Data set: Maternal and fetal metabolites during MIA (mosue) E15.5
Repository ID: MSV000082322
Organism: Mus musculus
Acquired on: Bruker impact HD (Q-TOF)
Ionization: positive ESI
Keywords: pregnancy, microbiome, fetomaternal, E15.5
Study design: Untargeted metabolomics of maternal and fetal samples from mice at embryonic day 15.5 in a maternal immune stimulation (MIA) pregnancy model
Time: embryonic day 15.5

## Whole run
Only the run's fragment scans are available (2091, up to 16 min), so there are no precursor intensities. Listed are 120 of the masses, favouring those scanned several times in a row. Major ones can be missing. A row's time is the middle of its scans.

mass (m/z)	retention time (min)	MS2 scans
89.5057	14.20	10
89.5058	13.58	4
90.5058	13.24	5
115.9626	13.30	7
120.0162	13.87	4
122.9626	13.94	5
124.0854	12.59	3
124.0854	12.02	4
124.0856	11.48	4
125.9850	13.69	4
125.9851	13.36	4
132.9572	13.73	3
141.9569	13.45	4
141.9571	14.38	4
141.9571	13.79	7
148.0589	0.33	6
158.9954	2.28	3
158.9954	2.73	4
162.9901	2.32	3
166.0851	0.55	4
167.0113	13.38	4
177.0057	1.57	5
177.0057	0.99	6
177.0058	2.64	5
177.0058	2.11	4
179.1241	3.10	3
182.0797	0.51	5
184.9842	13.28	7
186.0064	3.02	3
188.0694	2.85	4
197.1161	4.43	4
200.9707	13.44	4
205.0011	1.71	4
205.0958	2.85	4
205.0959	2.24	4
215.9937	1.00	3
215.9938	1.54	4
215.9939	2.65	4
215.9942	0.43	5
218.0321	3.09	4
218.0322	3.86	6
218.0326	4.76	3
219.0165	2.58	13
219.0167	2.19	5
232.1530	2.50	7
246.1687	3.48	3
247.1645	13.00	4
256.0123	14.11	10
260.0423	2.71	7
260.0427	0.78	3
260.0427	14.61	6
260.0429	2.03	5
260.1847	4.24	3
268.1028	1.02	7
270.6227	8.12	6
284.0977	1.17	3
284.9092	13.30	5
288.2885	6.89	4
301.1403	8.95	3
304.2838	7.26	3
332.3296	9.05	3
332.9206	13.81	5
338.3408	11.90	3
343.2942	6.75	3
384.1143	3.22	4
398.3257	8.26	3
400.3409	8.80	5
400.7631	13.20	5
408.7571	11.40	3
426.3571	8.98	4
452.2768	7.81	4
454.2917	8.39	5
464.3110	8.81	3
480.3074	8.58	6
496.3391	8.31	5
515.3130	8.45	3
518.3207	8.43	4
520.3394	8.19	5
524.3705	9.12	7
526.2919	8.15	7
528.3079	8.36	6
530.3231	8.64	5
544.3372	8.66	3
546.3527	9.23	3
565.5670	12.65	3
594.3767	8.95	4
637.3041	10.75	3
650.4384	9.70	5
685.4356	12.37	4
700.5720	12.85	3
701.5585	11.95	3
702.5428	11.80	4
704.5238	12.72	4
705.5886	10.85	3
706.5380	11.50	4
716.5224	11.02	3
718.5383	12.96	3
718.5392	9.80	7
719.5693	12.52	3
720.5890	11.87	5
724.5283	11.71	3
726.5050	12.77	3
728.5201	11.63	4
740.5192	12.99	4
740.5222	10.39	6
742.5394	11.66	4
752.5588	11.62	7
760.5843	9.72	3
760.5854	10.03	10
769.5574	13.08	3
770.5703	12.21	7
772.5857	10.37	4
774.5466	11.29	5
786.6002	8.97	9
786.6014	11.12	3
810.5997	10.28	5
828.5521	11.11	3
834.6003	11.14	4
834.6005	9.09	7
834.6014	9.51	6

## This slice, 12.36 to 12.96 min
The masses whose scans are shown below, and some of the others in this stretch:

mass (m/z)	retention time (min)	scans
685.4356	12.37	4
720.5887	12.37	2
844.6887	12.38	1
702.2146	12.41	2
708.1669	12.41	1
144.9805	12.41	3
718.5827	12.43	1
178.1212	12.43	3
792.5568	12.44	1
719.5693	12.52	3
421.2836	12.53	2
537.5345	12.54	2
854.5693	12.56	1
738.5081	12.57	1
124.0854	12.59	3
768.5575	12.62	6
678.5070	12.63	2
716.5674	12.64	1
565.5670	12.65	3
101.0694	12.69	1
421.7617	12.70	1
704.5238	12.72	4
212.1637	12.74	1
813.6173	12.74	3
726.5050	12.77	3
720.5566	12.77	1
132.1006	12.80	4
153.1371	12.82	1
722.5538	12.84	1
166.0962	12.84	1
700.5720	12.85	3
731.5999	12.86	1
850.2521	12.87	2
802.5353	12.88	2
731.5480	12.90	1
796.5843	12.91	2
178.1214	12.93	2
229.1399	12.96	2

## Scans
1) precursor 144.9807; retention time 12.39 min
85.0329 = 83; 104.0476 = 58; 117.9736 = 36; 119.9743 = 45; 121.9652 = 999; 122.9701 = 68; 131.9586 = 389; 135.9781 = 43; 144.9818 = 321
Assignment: Reads as inorganic or metal-containing ion.

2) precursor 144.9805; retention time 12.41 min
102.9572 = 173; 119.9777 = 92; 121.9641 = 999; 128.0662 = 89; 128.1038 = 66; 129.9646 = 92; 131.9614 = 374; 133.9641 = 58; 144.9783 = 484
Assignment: Reads as inorganic or metal-containing ion. This scan alone may not settle the call.

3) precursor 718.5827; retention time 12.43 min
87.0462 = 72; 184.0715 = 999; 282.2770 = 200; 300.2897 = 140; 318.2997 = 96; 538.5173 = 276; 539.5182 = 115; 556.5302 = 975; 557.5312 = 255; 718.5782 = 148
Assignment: Mass differences fit C6H10O5 to 556.5302, C6H12O6 to 538.5173. Formula: undetermined. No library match.

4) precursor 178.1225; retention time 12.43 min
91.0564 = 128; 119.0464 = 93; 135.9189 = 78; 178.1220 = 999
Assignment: Ion formula probably C11H16NO+. This scan alone may not settle the call.

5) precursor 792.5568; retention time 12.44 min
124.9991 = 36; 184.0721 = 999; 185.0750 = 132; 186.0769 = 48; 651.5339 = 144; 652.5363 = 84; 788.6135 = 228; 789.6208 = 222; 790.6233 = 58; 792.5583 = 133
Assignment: Composition C45H79NO8P+; not identified further. Likely class: Glycerophospholipids. This scan alone may not settle the call.
Peak formulas, by exact mass:
- m/z 184.0721 C5H15NO4P+
- m/z 651.5339 C43H71O4+
- m/z 652.5363 C39H75NO4P+

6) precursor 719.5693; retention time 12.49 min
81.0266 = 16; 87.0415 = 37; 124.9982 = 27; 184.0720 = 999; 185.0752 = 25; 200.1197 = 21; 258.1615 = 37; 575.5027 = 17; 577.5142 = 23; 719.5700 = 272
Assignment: C39H80N2O7P+; most likely C39H79N2O7P as [M+H]+. No structure assigned.
Peak formulas, by exact mass:
- m/z 184.0720 C5H15NO4P+
- m/z 719.5700 precursor

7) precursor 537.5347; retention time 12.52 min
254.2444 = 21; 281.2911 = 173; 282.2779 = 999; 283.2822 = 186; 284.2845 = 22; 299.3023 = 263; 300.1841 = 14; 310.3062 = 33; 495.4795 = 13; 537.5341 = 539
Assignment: Tentatively N-[2-(hexadecanoylamino)ethyl]hexadecanamide, CCCCCCCCCCCCCCCC(=O)NCCNC(=O)CCCCCCCCCCCCCCC or a related isomer (C34H68N2O2, [M+H]+). Likely class: Fatty Acyls.
Peak formulas, by exact mass:
- m/z 281.2911 C18H37N2+
- m/z 282.2779 C18H36NO+
- m/z 299.3023 C18H39N2O+
- m/z 537.5341 precursor

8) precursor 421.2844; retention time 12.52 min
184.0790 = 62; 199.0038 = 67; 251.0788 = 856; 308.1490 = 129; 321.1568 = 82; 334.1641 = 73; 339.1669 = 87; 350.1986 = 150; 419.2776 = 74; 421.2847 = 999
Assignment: C27H37N2O2+; most likely C27H36N2O2 as [M+H]+. No structure assigned.
Peak formulas, by exact mass:
- m/z 251.0788 C15H11N2O2+
- m/z 321.1568 C20H21N2O2+
- m/z 421.2847 precursor
Ranked candidates for C27H36N2O2 [M+H]+:
- 1-(2-ethylhexylamino)-4-(pentylamino)anthracene-9,10-dione, CCCCCNc1ccc(NCC(CC)CCCC)c2c1C(=O)c1ccccc1C2=O: 0.15
- CCCCC(CC)CNc1ccc(NCCC(C)C)c2c1C(=O)c1ccccc1C2=O: 0.13
- something else: 0.72

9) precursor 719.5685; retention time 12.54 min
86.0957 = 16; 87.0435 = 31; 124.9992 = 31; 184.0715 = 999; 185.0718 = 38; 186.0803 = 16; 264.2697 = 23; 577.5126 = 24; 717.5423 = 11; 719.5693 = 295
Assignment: C39H80N2O7P+; most likely C39H79N2O7P as [M+H]+. No structure assigned.
Peak formulas, by exact mass:
- m/z 184.0715 C5H15NO4P+
- m/z 719.5693 precursor

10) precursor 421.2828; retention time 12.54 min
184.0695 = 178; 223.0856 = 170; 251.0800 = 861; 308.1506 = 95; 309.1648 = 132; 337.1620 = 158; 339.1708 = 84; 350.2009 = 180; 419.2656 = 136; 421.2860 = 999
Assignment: Ion formula probably C27H37N2O2+.
Peak formulas, by exact mass:
- m/z 223.0856 C14H11N2O+
- m/z 251.0800 C15H11N2O2+
- m/z 421.2860 precursor
Ranked candidates for C27H36N2O2 [M+H]+:
- CCCCC(CC)CNc1ccc(NCCC(C)C)c2c1C(=O)c1ccccc1C2=O: 0.21
- 1-(2-ethylhexylamino)-4-(pentylamino)anthracene-9,10-dione, CCCCCNc1ccc(NCC(CC)CCCC)c2c1C(=O)c1ccccc1C2=O: 0.10
- something else: 0.69

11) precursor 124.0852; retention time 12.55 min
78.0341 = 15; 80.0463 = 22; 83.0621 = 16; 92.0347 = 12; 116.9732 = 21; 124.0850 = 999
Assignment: Reads as inorganic or metal-containing ion. This scan alone may not settle the call.

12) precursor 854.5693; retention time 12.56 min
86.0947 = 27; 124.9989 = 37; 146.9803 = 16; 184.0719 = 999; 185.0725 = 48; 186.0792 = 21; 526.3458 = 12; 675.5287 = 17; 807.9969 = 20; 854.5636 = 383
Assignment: Level 3: PC 42:10 | C50H80NO8P | [M+H]+. Sum composition; the individual chains are not resolved.
Peak formulas, by exact mass:
- m/z 184.0719 C5H15NO4P+
- m/z 854.5636 precursor

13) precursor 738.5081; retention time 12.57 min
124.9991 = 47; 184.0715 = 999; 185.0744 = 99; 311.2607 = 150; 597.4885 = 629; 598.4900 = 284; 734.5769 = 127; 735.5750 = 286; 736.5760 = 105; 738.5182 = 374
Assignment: Composition C41H73NO8P+; not identified further. Likely class: Glycerophospholipids.
Peak formulas, by exact mass:
- m/z 124.9991 C2H6O4P+
- m/z 184.0715 C5H15NO4P+
- m/z 597.4885 C39H65O4+

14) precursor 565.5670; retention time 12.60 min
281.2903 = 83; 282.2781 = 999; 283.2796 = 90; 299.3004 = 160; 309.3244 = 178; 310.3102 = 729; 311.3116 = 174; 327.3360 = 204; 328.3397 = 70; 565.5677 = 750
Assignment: Tentatively N-[2-(hexadecanoylamino)ethyl]octadecanamide, CCCCCCCCCCCCCCCCCC(=O)NCCNC(=O)CCCCCCCCCCCCCCC or a related isomer (C36H72N2O2, [M+H]+).
Peak formulas, by exact mass:
- m/z 282.2781 C18H36NO+
- m/z 309.3244 C20H41N2+
- m/z 310.3102 C20H40NO+
- m/z 327.3360 C20H43N2O+
- m/z 565.5677 precursor
Ranked candidates for C36H72N2O2 [M+H]+:
- N-[2-(hexadecanoylamino)ethyl]octadecanamide, CCCCCCCCCCCCCCCCCC(=O)NCCNC(=O)CCCCCCCCCCCCCCC: 0.42
- something else: 0.58

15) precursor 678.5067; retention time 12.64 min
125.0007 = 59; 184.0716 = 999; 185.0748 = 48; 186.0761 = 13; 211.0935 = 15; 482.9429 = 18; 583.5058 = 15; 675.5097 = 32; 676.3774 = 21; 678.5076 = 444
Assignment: PC 28:0, C36H72NO8P, [M+H]+; phosphatidylcholine by its class-specific fragments.
Peak formulas, by exact mass:
- m/z 184.0716 C5H15NO4P+
- m/z 678.5076 precursor

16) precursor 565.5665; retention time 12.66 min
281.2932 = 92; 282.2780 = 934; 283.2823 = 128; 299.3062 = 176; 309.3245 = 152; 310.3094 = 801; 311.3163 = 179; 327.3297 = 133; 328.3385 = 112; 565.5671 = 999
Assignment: Tentatively N-[2-(hexadecanoylamino)ethyl]octadecanamide, CCCCCCCCCCCCCCCCCC(=O)NCCNC(=O)CCCCCCCCCCCCCCC or a related isomer (C36H72N2O2, [M+H]+).
Peak formulas, by exact mass:
- m/z 281.2932 C18H37N2+
- m/z 282.2780 C18H36NO+
- m/z 299.3062 C18H39N2O+
- m/z 309.3245 C20H41N2+
- m/z 310.3094 C20H40NO+
- m/z 565.5671 precursor
Ranked candidates for C36H72N2O2 [M+H]+:
- N-[2-(hexadecanoylamino)ethyl]octadecanamide, CCCCCCCCCCCCCCCCCC(=O)NCCNC(=O)CCCCCCCCCCCCCCC: 0.42
- something else: 0.58

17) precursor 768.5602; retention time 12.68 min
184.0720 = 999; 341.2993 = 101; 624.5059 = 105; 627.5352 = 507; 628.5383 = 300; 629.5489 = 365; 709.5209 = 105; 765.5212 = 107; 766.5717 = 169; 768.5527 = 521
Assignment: Mass differences fit C2H8NO4P to 627.5352. Formula: undetermined. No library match.

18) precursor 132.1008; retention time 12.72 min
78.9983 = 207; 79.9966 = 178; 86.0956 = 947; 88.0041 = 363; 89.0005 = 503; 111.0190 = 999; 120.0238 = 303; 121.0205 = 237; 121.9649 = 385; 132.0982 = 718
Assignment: Mass differences fit CH2O2 to 86.0956. Formula: undetermined. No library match.

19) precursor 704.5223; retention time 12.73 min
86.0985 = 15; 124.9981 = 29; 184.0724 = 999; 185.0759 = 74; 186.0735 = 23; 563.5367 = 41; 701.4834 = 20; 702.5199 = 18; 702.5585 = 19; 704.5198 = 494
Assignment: [M+H]+ of PC 30:1, C38H74NO8P (rule-based lipid annotation). Sum composition; the individual chains are not resolved.
Peak formulas, by exact mass:
- m/z 184.0724 C5H15NO4P+
- m/z 563.5367 C37H71O3+
- m/z 704.5198 precursor

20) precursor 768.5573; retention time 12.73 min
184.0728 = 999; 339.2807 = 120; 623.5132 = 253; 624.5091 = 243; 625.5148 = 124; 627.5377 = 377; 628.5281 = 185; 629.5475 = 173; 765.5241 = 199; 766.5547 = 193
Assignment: Ion formula probably C43H79NO8P+. Likely class: Glycerophospholipids. This scan alone may not settle the call.
Peak formulas, by exact mass:
- m/z 623.5132 C38H72O4P+
- m/z 624.5091 C37H71NO4P+
- m/z 628.5281 C40H70NO4+
- m/z 629.5475 C41H73O4+

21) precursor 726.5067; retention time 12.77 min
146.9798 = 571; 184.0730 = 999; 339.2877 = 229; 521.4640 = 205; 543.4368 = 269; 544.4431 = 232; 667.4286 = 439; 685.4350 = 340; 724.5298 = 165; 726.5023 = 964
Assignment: Elutes with scan 19, and together they fit one molecule, C38H74NO8P, as [M+H]+ there and [M+Na]+ here. Without that clue: Tentatively the lipid PC 32:4 (C40H72NO8P, [M+H]+).
Peak formulas, by exact mass:
- m/z 339.2877 C21H39O3+
- m/z 543.4368 C35H59O4+
- m/z 667.4286 C37H64O8P+ loss of C3H9N
- m/z 726.5023 precursor

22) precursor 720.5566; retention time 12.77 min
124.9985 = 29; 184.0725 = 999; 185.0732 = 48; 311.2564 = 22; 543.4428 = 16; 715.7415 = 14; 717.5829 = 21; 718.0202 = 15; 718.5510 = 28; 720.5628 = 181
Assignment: [M+H]+ of PC 31:0, C39H78NO8P.
Peak formulas, by exact mass:
- m/z 184.0725 C5H15NO4P+

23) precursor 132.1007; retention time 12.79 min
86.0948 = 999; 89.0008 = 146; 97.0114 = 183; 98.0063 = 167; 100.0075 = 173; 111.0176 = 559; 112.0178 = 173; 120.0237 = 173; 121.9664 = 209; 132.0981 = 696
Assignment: Mass differences fit CH2O2 to 86.0948. Formula: undetermined. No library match.

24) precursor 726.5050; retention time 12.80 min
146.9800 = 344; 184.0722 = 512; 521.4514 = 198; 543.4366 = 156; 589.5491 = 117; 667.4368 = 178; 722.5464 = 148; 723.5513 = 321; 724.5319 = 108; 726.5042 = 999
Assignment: Elutes with scan 19, and together they fit one molecule, C38H74NO8P, as [M+H]+ there and [M+Na]+ here. From this scan alone: Tentatively the lipid PC 32:4 (C40H72NO8P, [M+H]+).

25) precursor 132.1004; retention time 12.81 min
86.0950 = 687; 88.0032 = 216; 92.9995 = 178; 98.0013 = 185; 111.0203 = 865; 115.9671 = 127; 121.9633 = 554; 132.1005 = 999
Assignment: Composition C6H14NO2+; not identified further. This scan alone may not settle the call.

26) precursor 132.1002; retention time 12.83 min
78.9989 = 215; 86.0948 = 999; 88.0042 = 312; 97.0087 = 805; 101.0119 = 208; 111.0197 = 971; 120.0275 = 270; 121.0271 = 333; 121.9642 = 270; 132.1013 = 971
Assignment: C6H14NO2+; most likely C6H13NO2 as [M+H]+. No structure assigned. Much of the strong signal is not assigned to this ion.

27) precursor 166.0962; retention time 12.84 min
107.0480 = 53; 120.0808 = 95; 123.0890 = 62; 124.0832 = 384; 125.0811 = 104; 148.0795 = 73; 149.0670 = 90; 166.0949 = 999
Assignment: Ion formula probably C8H12N3O+. This scan alone may not settle the call.

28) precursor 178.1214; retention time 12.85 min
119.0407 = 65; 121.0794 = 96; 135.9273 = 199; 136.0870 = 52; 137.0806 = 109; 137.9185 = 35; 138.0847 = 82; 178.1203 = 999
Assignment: Ion formula probably C11H16NO+. This scan alone may not settle the call.

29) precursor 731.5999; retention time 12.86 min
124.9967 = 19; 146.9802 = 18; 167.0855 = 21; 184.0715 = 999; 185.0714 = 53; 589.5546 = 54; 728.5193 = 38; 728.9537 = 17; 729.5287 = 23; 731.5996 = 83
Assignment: Composition C41H84N2O6P+; not identified further. Likely class: Sphingolipids. This scan alone may not settle the call.
Peak formulas, by exact mass:
- m/z 184.0715 C5H15NO4P+
- m/z 731.5996 precursor

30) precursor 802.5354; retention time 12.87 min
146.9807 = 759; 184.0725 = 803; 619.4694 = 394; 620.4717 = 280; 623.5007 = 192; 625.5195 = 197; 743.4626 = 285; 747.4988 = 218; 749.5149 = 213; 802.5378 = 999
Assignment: Likely the lipid PC 38:8 (C46H76NO8P, [M+H]+).
Peak formulas, by exact mass:
- m/z 184.0725 C5H15NO4P+
- m/z 620.4717 C37H67NO4P+
- m/z 625.5195 C41H69O4+
- m/z 743.4626 C43H68O8P+ loss of C3H9N
- m/z 802.5378 precursor

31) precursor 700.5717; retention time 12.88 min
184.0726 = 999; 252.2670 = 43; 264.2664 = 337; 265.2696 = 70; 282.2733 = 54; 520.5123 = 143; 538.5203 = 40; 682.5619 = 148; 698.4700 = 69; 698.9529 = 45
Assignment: Lipid: HexCer 18:1;O2/16:0 (C40H77NO8, [M+H]+).
Peak formulas, by exact mass:
- m/z 252.2670 C17H34N+
- m/z 264.2664 C18H34N+
- m/z 682.5619 C40H76NO7+ loss of H2O

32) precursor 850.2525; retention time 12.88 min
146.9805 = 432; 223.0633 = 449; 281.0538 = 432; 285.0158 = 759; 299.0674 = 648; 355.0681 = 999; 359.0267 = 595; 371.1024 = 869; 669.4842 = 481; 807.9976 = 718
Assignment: Formula: undetermined. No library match.

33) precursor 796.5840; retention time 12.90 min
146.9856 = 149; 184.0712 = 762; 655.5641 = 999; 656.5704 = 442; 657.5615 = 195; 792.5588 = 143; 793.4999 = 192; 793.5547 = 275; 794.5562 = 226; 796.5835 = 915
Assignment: Composition C45H83NO8P+; not identified further. Likely class: Glycerophospholipids.
Peak formulas, by exact mass:
- m/z 184.0712 C5H15NO4P+
- m/z 655.5641 C43H75O4+
- m/z 796.5835 precursor

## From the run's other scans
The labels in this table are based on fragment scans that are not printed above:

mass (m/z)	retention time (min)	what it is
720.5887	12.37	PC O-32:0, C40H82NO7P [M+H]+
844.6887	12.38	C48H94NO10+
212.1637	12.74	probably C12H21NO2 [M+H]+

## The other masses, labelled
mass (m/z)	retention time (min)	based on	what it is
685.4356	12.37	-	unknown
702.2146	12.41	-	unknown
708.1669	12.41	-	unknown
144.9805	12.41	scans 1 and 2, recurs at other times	probably an inorganic or metal-containing ion (perhaps background, or a peak's tail)
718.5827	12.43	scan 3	unknown
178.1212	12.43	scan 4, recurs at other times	tentatively C11H16NO+ (perhaps background, or a peak's tail)
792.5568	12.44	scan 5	probably C45H79NO8P+
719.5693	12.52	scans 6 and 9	probably C39H79N2O7P [M+H]+
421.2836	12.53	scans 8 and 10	probably C27H36N2O2 [M+H]+
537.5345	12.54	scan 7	tentatively N-[2-(hexadecanoylamino)ethyl]hexadecanamide or an isomer, C34H68N2O2 [M+H]+, usually a lab contaminant
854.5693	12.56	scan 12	PC 42:10, C50H80NO8P [M+H]+
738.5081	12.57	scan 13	C41H73NO8P+
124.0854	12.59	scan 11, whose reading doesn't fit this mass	unknown
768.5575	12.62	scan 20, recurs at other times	tentatively C43H79NO8P+ (perhaps background, or a peak's tail)
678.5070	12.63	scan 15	PC 28:0, C36H72NO8P [M+H]+
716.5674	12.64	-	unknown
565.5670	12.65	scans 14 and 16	tentatively N-[2-(hexadecanoylamino)ethyl]octadecanamide or an isomer, C36H72N2O2 [M+H]+, usually a lab contaminant
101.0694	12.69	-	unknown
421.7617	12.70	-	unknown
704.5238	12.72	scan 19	PC 30:1, C38H74NO8P [M+H]+
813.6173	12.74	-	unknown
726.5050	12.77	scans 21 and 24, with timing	tentatively PC 32:4, C40H72NO8P [M+H]+, though it may just be [M+Na]+ of the molecule that gives 704.5238 (PC 30:1)
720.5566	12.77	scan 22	PC 31:0, C39H78NO8P [M+H]+
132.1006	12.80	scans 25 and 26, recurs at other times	probably C6H13NO2 [M+H]+ (the spectrum may be mixed) (perhaps background, or a peak's tail)
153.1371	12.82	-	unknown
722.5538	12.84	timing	probably [M+Na]+ of the molecule that gives 700.5720 (HexCer 18:1;O2/16:0)
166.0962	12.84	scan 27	tentatively C8H12N3O+
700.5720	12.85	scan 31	HexCer 18:1;O2/16:0, C40H77NO8 [M+H]+
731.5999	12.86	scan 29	probably C41H84N2O6P+
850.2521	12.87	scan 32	unknown
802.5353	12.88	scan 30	likely PC 38:8, C46H76NO8P [M+H]+
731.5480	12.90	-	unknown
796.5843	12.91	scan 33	C45H83NO8P+
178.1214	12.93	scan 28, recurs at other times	tentatively C11H16NO+ (perhaps background, or a peak's tail)
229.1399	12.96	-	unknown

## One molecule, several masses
- At 12.85 min, 2 masses probably come from one molecule, HexCer 18:1;O2/16:0 (C40H77NO8): 700.5720 [M+H]+ and 722.5538 [M+Na]+.